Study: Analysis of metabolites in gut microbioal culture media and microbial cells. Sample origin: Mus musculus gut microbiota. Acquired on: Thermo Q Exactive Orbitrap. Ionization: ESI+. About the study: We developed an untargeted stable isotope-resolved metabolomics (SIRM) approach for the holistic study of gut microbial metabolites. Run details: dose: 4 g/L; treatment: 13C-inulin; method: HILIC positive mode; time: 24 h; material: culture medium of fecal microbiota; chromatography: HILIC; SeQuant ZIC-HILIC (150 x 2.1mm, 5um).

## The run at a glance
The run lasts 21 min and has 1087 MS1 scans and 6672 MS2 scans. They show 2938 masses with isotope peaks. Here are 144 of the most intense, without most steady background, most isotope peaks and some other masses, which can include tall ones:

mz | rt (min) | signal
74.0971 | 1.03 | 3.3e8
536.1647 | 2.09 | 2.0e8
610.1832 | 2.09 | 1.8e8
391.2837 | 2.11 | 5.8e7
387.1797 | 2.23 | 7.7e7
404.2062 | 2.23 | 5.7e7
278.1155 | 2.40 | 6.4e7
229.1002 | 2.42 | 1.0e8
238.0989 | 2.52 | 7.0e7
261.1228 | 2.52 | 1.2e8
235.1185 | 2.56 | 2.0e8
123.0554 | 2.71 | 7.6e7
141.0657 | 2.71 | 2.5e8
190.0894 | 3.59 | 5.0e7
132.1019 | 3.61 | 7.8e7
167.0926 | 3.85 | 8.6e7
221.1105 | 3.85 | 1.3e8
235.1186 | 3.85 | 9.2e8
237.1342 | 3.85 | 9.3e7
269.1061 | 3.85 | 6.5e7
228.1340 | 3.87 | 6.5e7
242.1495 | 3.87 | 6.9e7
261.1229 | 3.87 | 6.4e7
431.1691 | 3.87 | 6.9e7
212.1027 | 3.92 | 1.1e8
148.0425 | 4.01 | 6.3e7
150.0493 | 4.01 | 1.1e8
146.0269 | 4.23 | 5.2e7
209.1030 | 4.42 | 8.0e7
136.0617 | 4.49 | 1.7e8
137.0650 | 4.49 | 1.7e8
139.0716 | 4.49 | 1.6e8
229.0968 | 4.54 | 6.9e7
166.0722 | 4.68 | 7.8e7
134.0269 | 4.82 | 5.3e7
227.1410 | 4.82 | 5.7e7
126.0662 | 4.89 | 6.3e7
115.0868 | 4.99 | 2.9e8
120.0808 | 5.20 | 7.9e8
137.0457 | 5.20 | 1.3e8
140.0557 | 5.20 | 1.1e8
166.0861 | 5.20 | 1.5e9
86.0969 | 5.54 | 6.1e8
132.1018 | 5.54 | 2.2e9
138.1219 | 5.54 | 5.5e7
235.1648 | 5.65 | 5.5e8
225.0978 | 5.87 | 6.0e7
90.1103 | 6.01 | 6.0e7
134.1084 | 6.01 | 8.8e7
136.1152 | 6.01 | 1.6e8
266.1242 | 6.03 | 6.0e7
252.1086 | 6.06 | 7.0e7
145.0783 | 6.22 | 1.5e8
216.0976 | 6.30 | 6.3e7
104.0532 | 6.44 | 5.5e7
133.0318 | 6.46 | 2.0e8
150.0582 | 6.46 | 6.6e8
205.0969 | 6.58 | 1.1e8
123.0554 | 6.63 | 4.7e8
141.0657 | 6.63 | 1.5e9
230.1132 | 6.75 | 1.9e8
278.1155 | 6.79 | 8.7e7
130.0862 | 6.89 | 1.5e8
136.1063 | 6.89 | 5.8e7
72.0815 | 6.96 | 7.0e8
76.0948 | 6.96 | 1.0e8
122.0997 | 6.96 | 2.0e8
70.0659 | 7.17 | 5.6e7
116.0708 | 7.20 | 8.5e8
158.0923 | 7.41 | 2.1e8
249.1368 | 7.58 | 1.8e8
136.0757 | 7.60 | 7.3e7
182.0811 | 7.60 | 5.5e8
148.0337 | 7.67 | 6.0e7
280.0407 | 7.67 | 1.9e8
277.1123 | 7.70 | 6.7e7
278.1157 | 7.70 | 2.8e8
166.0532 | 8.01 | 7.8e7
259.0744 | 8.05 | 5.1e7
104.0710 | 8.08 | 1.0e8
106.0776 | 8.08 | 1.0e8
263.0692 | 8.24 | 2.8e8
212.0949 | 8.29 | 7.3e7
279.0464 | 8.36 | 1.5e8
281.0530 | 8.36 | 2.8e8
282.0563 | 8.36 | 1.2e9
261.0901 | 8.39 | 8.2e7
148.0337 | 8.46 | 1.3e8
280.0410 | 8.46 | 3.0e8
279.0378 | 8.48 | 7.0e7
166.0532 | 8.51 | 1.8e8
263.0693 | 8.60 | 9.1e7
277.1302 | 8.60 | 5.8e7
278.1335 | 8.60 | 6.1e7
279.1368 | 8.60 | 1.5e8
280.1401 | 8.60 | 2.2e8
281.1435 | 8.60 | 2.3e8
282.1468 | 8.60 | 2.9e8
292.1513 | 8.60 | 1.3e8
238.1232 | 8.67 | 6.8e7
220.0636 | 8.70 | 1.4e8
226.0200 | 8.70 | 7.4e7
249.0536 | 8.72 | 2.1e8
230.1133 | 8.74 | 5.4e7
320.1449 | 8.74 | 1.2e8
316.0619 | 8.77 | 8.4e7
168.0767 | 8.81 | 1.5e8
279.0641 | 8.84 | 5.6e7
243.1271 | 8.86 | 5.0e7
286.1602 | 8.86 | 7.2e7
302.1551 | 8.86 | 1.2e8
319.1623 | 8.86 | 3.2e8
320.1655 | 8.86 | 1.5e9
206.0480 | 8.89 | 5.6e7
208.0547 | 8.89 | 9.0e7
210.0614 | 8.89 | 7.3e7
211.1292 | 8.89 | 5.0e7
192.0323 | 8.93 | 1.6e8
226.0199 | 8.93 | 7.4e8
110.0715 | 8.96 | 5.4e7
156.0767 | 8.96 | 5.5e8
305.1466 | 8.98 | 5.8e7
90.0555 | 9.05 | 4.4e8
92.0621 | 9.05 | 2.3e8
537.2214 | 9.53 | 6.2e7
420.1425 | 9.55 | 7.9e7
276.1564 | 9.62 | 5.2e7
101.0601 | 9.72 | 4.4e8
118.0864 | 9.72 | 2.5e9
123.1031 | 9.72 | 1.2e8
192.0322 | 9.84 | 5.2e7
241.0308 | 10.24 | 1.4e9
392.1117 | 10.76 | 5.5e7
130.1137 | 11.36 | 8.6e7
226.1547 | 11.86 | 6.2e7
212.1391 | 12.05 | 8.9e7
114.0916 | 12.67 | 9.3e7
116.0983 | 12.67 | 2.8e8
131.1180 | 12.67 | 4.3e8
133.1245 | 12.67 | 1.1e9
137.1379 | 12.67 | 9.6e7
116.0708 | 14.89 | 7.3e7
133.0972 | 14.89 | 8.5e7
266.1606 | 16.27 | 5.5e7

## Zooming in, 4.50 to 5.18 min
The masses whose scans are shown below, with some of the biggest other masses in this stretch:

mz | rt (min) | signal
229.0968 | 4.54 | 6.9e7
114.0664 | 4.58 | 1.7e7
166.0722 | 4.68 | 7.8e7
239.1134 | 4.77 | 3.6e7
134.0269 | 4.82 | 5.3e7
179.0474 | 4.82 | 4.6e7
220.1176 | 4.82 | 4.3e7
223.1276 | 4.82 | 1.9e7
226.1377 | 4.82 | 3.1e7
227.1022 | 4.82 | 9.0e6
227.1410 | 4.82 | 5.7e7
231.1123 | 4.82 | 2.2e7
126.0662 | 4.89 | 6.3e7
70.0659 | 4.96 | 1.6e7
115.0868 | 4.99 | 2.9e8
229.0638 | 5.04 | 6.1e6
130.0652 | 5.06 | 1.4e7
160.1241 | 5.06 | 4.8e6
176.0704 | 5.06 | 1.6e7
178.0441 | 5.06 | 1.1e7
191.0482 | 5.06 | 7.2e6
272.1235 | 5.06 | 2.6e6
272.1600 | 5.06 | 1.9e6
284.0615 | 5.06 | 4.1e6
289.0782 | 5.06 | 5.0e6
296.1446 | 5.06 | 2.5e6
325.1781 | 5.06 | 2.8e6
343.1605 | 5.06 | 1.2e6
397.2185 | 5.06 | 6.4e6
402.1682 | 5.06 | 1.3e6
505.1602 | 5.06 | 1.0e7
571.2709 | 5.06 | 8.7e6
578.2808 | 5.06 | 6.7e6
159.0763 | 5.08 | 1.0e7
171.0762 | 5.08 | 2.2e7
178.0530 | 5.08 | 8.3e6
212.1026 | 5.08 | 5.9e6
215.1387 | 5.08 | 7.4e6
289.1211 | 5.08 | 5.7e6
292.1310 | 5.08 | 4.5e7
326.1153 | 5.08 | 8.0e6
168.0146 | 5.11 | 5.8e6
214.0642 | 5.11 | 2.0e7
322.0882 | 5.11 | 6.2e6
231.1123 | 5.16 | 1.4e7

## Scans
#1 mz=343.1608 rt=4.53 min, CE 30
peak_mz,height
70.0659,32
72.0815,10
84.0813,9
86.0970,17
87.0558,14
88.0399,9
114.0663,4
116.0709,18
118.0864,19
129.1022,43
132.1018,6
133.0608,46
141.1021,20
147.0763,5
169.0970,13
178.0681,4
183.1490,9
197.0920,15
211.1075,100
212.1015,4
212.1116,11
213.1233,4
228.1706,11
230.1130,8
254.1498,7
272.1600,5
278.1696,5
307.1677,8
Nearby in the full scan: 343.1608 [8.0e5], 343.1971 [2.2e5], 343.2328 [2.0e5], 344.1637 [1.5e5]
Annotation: C14H23N4O6+; most likely C14H22N4O6 as [M+H]+. No structure assigned.
Peak formulas, by exact mass:
  70.0659: C4H8N+
  72.0815: C4H10N+
  84.0813: C5H10N+
  86.0970: C5H12N+
  87.0558: C3H7N2O+
  88.0399: C3H6NO2+
  116.0709: C5H10NO2+
  118.0864: C5H12NO2+
  129.1022: C6H13N2O+
  132.1018: C6H14NO2+
  133.0608: C4H9N2O3+
  141.1021: C7H13N2O+
  147.0763: C5H11N2O3+
  169.0970: C8H13N2O2+
  183.1490: C10H19N2O+
  197.0920: C9H13N2O3+
  211.1075: C10H15N2O3+
  213.1233: C10H17N2O3+
  228.1706: C11H22N3O2+
  230.1130: C9H16N3O4+
  254.1498: C12H20N3O3+ (C2H3NO3 lost)
  272.1600: C12H22N3O4+ (C2HNO2 lost)

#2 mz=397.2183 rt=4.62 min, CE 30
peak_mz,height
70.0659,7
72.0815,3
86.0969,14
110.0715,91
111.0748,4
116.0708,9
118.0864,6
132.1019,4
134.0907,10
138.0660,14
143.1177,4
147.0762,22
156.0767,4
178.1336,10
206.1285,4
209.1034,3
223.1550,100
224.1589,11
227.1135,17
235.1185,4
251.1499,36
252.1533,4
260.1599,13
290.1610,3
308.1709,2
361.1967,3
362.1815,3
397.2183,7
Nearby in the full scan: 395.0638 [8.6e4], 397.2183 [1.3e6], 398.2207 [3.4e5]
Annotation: Tentatively CC(C)CC(NC(=O)C(N)Cc1cnc[nH]1)C(=O)NC(CCC(N)=O)C(=O)O or a related isomer (C17H28N6O5, [M+H]+).
Peak formulas, by exact mass:
  70.0659: C4H8N+
  86.0969: C5H12N+
  110.0715: C5H8N3+
  116.0708: C5H10NO2+
  118.0864: C5H12NO2+
  132.1019: C6H14NO2+
  138.0660: C6H8N3O+
  147.0762: C5H11N2O3+
  178.1336: C10H16N3+
  206.1285: C11H16N3O+
  227.1135: C9H15N4O3+
  235.1185: C11H15N4O2+
  251.1499: C12H19N4O2+
  397.2183: precursor
Ranked candidates for C17H28N6O5 [M+H]+:
  CC(C)CC(NC(=O)C(N)Cc1cnc[nH]1)C(=O)NC(CCC(N)=O)C(=O)O: 10%
  CCC(C)C(NC(=O)C(N)Cc1cnc[nH]1)C(=O)NC(CCC(N)=O)C(=O)O: 4%
  none of these: 86%

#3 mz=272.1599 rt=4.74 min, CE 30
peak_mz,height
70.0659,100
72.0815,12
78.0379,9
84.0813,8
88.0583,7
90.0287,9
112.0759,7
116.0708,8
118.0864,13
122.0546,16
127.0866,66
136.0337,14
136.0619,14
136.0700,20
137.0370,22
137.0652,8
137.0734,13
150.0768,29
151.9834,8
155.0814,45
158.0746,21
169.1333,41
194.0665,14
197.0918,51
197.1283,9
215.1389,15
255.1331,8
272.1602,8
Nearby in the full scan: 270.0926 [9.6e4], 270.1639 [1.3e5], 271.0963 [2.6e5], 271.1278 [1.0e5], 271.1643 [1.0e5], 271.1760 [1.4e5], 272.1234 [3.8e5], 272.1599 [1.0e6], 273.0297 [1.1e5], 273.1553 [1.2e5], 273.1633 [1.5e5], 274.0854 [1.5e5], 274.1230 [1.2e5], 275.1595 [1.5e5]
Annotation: C12H22N3O4+; most likely C12H21N3O4 as [M+H]+. No structure assigned.
Peak formulas, by exact mass:
  70.0659: C4H8N+
  72.0815: C4H10N+
  84.0813: C5H10N+
  112.0759: C6H10NO+
  116.0708: C5H10NO2+
  118.0864: C5H12NO2+
  127.0866: C6H11N2O+
  150.0768: C5H12NO4+
  155.0814: C7H11N2O2+
  169.1333: C9H17N2O+
  197.0918: C9H13N2O3+ (C3H9NO lost)
  197.1283: C10H17N2O2+ (C2H5NO2 lost)
  215.1389: C10H19N2O3+ (C2H3NO lost)
  255.1331: C12H19N2O4+ (NH3 lost)
  272.1602: precursor

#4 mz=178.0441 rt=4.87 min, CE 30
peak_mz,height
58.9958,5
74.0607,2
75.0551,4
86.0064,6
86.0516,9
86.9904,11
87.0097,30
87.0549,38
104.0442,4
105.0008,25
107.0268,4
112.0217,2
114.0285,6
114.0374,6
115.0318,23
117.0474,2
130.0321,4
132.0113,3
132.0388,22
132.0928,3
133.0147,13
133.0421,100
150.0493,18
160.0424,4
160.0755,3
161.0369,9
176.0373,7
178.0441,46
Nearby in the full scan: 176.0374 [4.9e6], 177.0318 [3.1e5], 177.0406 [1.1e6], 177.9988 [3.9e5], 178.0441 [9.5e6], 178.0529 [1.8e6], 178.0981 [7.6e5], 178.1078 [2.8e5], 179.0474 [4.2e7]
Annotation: Losses from the precursor: CO to 150.0493, CH2O2 to 132.0388.

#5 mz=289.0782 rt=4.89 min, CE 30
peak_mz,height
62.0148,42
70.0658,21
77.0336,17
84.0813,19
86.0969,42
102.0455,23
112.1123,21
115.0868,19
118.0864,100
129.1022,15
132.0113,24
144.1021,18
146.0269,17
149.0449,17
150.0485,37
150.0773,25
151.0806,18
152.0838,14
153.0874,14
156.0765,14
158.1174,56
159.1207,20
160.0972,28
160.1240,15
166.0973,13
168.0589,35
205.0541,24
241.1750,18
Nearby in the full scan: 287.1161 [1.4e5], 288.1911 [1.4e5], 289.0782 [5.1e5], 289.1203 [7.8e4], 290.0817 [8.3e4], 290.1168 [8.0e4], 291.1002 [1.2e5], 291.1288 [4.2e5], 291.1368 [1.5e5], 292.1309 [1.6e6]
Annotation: Fragments with one fitting formula: 156.0765 C6H10N3O2+, 118.0864 C5H12NO2+, 115.0868 C5H11N2O+, 86.0969 C5H12N+, 84.0813 C5H10N+, 70.0658 C4H8N+. Commonly read as 86.0969 (leucine or isoleucine immonium), 84.0813 (lysine or pipecolate immonium), 70.0658 (proline immonium), though other structures fit.

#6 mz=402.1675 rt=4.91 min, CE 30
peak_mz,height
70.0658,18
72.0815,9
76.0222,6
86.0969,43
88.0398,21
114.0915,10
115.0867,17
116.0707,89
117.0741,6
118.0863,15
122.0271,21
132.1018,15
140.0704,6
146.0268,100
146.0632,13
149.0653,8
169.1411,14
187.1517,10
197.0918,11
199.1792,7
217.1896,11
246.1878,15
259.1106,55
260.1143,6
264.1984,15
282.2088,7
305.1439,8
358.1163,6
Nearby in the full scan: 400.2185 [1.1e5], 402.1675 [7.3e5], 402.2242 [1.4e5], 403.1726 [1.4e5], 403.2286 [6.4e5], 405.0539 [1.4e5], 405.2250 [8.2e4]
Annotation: Fragments with one fitting formula: 118.0863 C5H12NO2+, 116.0707 C5H10NO2+, 115.0867 C5H11N2O+, 114.0915 C6H12NO+, 88.0398 C3H6NO2+, 86.0969 C5H12N+, 72.0815 C4H10N+, 70.0658 C4H8N+. Commonly read as 86.0969 (leucine or isoleucine immonium), 70.0658 (proline immonium), though other structures fit.

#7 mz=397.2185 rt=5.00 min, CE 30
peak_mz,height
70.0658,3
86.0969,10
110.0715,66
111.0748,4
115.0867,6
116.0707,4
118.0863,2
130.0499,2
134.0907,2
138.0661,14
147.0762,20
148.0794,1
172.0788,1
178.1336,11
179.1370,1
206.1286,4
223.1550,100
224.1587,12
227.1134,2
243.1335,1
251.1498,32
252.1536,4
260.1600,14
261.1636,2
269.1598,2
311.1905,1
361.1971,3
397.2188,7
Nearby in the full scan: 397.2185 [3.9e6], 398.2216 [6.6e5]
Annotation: Tentatively CC(C)CC(NC(=O)C(N)Cc1cnc[nH]1)C(=O)NC(CCC(N)=O)C(=O)O or a related isomer (C17H28N6O5, [M+H]+). Likely class: Polypeptides.
Peak formulas, by exact mass:
  86.0969: C5H12N+
  110.0715: C5H8N3+
  115.0867: C5H11N2O+
  138.0661: C6H8N3O+
  147.0762: C5H11N2O3+
  178.1336: C10H16N3+
  251.1498: C12H19N4O2+
  260.1600: C11H22N3O4+
  397.2188: precursor
Ranked candidates for C17H28N6O5 [M+H]+:
  CC(C)CC(NC(=O)C(N)Cc1cnc[nH]1)C(=O)NC(CCC(N)=O)C(=O)O: 10%
  CCC(C)C(NC(=O)C(N)Cc1cnc[nH]1)C(=O)NC(CCC(N)=O)C(=O)O: 4%
  none of these: 86%

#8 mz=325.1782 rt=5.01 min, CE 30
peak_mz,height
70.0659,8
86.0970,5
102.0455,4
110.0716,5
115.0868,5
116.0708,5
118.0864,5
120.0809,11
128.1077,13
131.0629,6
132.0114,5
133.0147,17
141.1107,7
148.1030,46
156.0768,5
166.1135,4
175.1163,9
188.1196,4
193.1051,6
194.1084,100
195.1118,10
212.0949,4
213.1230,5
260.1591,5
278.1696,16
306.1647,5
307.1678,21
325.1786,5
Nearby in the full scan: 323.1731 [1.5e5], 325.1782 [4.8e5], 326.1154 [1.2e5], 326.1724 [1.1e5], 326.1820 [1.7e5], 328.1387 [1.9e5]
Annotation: Losses from the precursor: H2O to 307.1678. Fragments with one fitting formula: 128.1077 C7H14NO+, 120.0809 C8H10N+, 118.0864 C5H12NO2+, 116.0708 C5H10NO2+, 70.0659 C4H8N+.

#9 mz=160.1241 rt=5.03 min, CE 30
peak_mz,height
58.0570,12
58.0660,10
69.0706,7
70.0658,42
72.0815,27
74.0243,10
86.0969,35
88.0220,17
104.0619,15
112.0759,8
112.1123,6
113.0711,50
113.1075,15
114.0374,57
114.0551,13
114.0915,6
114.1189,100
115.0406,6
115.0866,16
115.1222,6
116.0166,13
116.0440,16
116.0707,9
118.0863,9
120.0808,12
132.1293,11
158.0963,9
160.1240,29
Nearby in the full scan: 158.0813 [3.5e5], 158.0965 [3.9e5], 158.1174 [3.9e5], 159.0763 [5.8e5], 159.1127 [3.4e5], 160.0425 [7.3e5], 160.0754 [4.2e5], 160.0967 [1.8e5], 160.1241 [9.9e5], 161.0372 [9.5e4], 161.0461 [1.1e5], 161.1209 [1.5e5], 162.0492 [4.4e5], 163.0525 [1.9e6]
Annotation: Losses from the precursor: CH2O2 to 114.1189. The spectrum may be mixed.

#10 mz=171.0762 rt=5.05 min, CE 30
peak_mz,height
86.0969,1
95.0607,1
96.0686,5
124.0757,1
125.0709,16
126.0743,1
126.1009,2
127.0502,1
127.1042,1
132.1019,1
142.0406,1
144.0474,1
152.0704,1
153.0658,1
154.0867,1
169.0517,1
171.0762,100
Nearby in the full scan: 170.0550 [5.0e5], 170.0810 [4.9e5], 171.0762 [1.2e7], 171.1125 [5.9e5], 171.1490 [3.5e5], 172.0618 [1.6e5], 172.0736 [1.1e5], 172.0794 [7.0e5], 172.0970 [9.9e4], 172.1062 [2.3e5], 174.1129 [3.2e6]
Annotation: C7H11N2O3+; most likely C7H10N2O3 as [M+H]+. No structure assigned. Likely class: Azoles.
Peak formulas, by exact mass:
  125.0709: C6H9N2O+ (CH2O2 lost)
  127.0502: C5H7N2O2+ (C2H4O lost)
  153.0658: C7H9N2O2+ (H2O lost)
  171.0762: precursor
Ranked candidates for C7H10N2O3 [M+H]+:
  1-methyl-5-imidazolelactic acid, Cn1cncc1CC(O)C(=O)O: 41%
  none of these: 59%

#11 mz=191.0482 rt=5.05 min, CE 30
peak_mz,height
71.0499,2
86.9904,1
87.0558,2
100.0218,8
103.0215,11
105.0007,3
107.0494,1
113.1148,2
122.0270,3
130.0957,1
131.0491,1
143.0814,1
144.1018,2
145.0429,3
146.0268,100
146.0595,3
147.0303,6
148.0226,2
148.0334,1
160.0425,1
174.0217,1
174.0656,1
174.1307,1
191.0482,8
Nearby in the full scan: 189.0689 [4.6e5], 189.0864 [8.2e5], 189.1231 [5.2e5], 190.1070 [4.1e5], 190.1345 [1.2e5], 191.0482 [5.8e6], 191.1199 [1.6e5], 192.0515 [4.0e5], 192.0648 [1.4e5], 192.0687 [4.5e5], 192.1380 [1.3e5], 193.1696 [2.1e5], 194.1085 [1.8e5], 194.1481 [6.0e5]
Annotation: C6H11N2O3S+; most likely C6H10N2O3S as [M+H]+. No structure assigned. Likely class: Carboxylic acids and derivatives.
Peak formulas, by exact mass:
  100.0218: C4H6NS+ (C2H5NO3 lost)
  103.0215: C4H7OS+ (C2H4N2O2 lost)
  146.0268: C5H8NO2S+ (CH3NO lost)
  191.0482: precursor

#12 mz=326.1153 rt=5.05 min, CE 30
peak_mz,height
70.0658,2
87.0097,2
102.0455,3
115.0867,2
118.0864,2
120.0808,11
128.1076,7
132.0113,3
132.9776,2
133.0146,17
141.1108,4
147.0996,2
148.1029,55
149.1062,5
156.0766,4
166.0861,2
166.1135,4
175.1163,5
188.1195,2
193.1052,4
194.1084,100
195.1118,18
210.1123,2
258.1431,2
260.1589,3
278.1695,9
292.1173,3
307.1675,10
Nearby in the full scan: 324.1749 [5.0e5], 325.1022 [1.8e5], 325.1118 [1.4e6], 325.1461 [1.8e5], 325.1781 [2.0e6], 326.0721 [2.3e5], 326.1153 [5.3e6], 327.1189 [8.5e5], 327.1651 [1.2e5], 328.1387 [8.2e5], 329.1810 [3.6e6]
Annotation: Fragments with one fitting formula: 128.1076 C7H14NO+, 120.0808 C8H10N+.

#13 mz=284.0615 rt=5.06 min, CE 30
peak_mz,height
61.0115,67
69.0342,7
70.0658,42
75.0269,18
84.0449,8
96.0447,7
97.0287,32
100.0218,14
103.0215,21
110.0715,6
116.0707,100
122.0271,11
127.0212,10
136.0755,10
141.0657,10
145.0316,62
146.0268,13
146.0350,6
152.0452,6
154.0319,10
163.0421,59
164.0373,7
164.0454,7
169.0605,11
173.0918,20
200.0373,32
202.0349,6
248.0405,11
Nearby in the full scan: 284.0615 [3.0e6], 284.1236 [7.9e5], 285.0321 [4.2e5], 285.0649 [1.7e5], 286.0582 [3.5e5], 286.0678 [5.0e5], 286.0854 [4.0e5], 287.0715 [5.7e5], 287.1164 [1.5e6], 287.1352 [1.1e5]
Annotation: Losses from the precursor: 2 H2O to 248.0405. Fragments with one fitting formula: 152.0452 C6H6N3O2+, 84.0449 C4H6NO+, 70.0658 C4H8N+, 69.0342 C4H5O+. Commonly read as 70.0658 (proline immonium), though other structures fit. Ranked ion formulas (unconfirmed): C9H18NO5S2+ 0.17.

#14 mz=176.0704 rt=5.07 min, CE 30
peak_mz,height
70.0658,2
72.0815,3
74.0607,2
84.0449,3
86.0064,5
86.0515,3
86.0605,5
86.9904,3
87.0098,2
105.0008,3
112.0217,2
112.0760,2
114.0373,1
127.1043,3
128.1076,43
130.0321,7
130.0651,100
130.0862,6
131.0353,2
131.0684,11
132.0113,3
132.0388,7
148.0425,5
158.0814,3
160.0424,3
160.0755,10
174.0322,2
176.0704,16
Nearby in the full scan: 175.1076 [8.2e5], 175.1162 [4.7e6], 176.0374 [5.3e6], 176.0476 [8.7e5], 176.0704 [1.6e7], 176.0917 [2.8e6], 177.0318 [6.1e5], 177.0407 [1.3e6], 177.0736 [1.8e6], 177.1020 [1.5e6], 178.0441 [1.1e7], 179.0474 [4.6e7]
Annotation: C10H10NO2+; most likely C10H9NO2 as [M+H]+. No structure assigned.
Peak formulas, by exact mass:
  130.0651: C9H8N+ (CH2O2 lost)
  176.0704: precursor
Ranked candidates for C10H9NO2 [M+H]+:
  Indole-3-acetic acid, O=C(O)Cc1c[nH]c2ccccc12: 19%
  none of these: 81%

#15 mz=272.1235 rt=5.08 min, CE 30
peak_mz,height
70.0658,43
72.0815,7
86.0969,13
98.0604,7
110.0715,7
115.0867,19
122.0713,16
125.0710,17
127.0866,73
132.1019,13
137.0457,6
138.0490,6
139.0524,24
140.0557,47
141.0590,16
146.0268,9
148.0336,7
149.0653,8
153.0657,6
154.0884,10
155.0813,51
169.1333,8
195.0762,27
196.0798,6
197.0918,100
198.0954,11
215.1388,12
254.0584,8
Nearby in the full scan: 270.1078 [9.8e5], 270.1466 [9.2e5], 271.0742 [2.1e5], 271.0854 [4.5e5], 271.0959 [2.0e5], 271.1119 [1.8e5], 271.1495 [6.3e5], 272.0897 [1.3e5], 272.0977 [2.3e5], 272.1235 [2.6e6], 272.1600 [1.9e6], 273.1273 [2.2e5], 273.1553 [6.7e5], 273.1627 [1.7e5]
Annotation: Best ion formula, uncertain: C11H18N3O5+.
Peak formulas, by exact mass:
  70.0658: C4H8N+
  72.0815: C4H10N+
  86.0969: C5H12N+
  98.0604: C5H8NO+
  110.0715: C5H8N3+
  115.0867: C5H11N2O+
  122.0713: C6H8N3+
  125.0710: C6H9N2O+
  127.0866: C6H11N2O+
  132.1019: C6H14NO2+
  137.0457: C4H9O5+
  140.0557: C3H10NO5+
  153.0657: C7H9N2O2+
  155.0813: C7H11N2O2+
  169.1333: C9H17N2O+
  195.0762: C9H11N2O3+ (C2H7NO2 lost)
  197.0918: C9H13N2O3+ (C2H5NO2 lost)

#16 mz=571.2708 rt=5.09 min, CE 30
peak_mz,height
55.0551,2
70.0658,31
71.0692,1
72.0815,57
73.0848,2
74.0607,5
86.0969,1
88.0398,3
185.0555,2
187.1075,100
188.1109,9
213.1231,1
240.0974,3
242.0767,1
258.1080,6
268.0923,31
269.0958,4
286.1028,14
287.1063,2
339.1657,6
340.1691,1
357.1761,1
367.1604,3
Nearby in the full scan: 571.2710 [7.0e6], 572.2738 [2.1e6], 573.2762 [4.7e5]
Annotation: Best ion formula, uncertain: C24H39N6O10+.
Peak formulas, by exact mass:
  70.0658: C4H8N+
  72.0815: C4H10N+
  74.0607: C3H8NO+
  187.1075: C8H15N2O3+
  258.1080: C10H16N3O5+
  268.0923: C11H14N3O5+
  286.1028: C11H16N3O6+

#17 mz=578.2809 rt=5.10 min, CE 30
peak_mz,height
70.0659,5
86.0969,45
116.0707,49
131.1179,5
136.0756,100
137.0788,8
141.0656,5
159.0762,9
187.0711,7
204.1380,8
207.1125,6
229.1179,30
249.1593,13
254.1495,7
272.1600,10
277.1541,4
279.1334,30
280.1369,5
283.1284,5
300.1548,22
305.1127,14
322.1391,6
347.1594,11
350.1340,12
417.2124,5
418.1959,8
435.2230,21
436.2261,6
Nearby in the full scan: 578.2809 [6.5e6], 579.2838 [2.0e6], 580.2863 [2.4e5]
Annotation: Tentatively CC(C)CC(NC(=O)C(CC(=O)O)NC(=O)C(N)Cc1ccc(O)cc1)C(=O)NC(C)C(=O)N1CCCC1C(=O)O or a related isomer (C27H39N5O9, [M+H]+). Likely class: Polypeptides.
Peak formulas, by exact mass:
  70.0659: C4H8N+
  86.0969: C5H12N+
  116.0707: C5H10NO2+
  131.1179: C6H15N2O+
  136.0756: C8H10NO+
  141.0656: C6H9N2O2+
  159.0762: C6H11N2O3+
  187.0711: C7H11N2O4+
  204.1380: C13H18NO+
  207.1125: C11H15N2O2+
  229.1179: C10H17N2O4+
  249.1593: C14H21N2O2+
  254.1495: C12H20N3O3+
  272.1600: C12H22N3O4+
  277.1541: C15H21N2O3+
  279.1334: C14H19N2O4+
  283.1284: C13H19N2O5+
  300.1548: C13H22N3O5+
  305.1127: C15H17N2O5+
  322.1391: C15H20N3O5+
  350.1340: C16H20N3O6+
  435.2230: C21H31N4O6+

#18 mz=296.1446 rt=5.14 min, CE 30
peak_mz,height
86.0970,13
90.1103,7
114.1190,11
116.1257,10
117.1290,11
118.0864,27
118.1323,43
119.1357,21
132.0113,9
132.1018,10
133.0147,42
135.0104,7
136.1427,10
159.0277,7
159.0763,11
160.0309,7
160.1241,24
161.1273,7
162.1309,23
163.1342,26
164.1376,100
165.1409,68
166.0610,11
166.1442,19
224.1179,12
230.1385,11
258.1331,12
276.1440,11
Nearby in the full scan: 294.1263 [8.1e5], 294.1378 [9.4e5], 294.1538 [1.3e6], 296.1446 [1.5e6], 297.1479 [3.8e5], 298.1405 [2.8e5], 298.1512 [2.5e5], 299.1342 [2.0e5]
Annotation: Fragments with one fitting formula: 159.0763 C6H11N2O3+, 118.0864 C5H12NO2+, 86.0970 C5H12N+.

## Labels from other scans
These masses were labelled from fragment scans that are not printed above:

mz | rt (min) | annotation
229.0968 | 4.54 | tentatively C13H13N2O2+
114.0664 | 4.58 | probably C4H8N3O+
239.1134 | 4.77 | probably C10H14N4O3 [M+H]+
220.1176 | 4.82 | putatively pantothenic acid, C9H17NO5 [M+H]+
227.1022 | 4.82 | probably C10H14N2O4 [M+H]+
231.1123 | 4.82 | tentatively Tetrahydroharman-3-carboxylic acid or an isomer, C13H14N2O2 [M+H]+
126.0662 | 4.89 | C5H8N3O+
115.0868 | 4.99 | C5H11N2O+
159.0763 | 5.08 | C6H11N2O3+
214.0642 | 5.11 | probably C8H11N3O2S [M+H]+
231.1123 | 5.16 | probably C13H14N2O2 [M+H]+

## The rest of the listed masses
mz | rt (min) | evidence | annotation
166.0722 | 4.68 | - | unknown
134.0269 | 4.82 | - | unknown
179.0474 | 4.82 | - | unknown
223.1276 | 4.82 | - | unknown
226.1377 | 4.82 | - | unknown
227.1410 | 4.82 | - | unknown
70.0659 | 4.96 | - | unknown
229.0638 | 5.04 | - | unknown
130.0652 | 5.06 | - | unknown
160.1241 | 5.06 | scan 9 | unknown
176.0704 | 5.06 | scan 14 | probably C10H9NO2 [M+H]+
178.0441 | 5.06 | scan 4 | unknown
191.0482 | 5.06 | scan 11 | probably C6H10N2O3S [M+H]+
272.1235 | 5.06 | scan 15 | tentatively C11H18N3O5+
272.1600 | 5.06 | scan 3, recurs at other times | probably C12H21N3O4 [M+H]+ (perhaps background, or a peak's tail)
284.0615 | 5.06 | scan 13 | unknown
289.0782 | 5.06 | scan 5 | unknown
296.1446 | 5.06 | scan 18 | unknown
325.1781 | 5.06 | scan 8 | unknown
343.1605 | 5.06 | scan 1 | probably C14H22N4O6 [M+H]+
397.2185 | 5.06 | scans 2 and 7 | tentatively CC(C)CC(NC(=O)C(N)Cc1cnc[nH]1)C(=O)NC(CCC(N)=O)C(=O)O or an isomer, C17H28N6O5 [M+H]+
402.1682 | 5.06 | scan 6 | unknown
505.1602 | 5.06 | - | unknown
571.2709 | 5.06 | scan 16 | tentatively C24H39N6O10+
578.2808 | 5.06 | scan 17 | tentatively CC(C)CC(NC(=O)C(CC(=O)O)NC(=O)C(N)Cc1ccc(O)cc1)C(=O)NC(C)C(=O)N1CCCC1C(=O)O or an isomer, C27H39N5O9 [M+H]+
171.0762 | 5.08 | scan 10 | probably C7H10N2O3 [M+H]+
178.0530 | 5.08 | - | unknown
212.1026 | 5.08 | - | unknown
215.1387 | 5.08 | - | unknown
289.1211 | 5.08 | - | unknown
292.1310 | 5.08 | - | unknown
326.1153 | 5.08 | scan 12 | unknown
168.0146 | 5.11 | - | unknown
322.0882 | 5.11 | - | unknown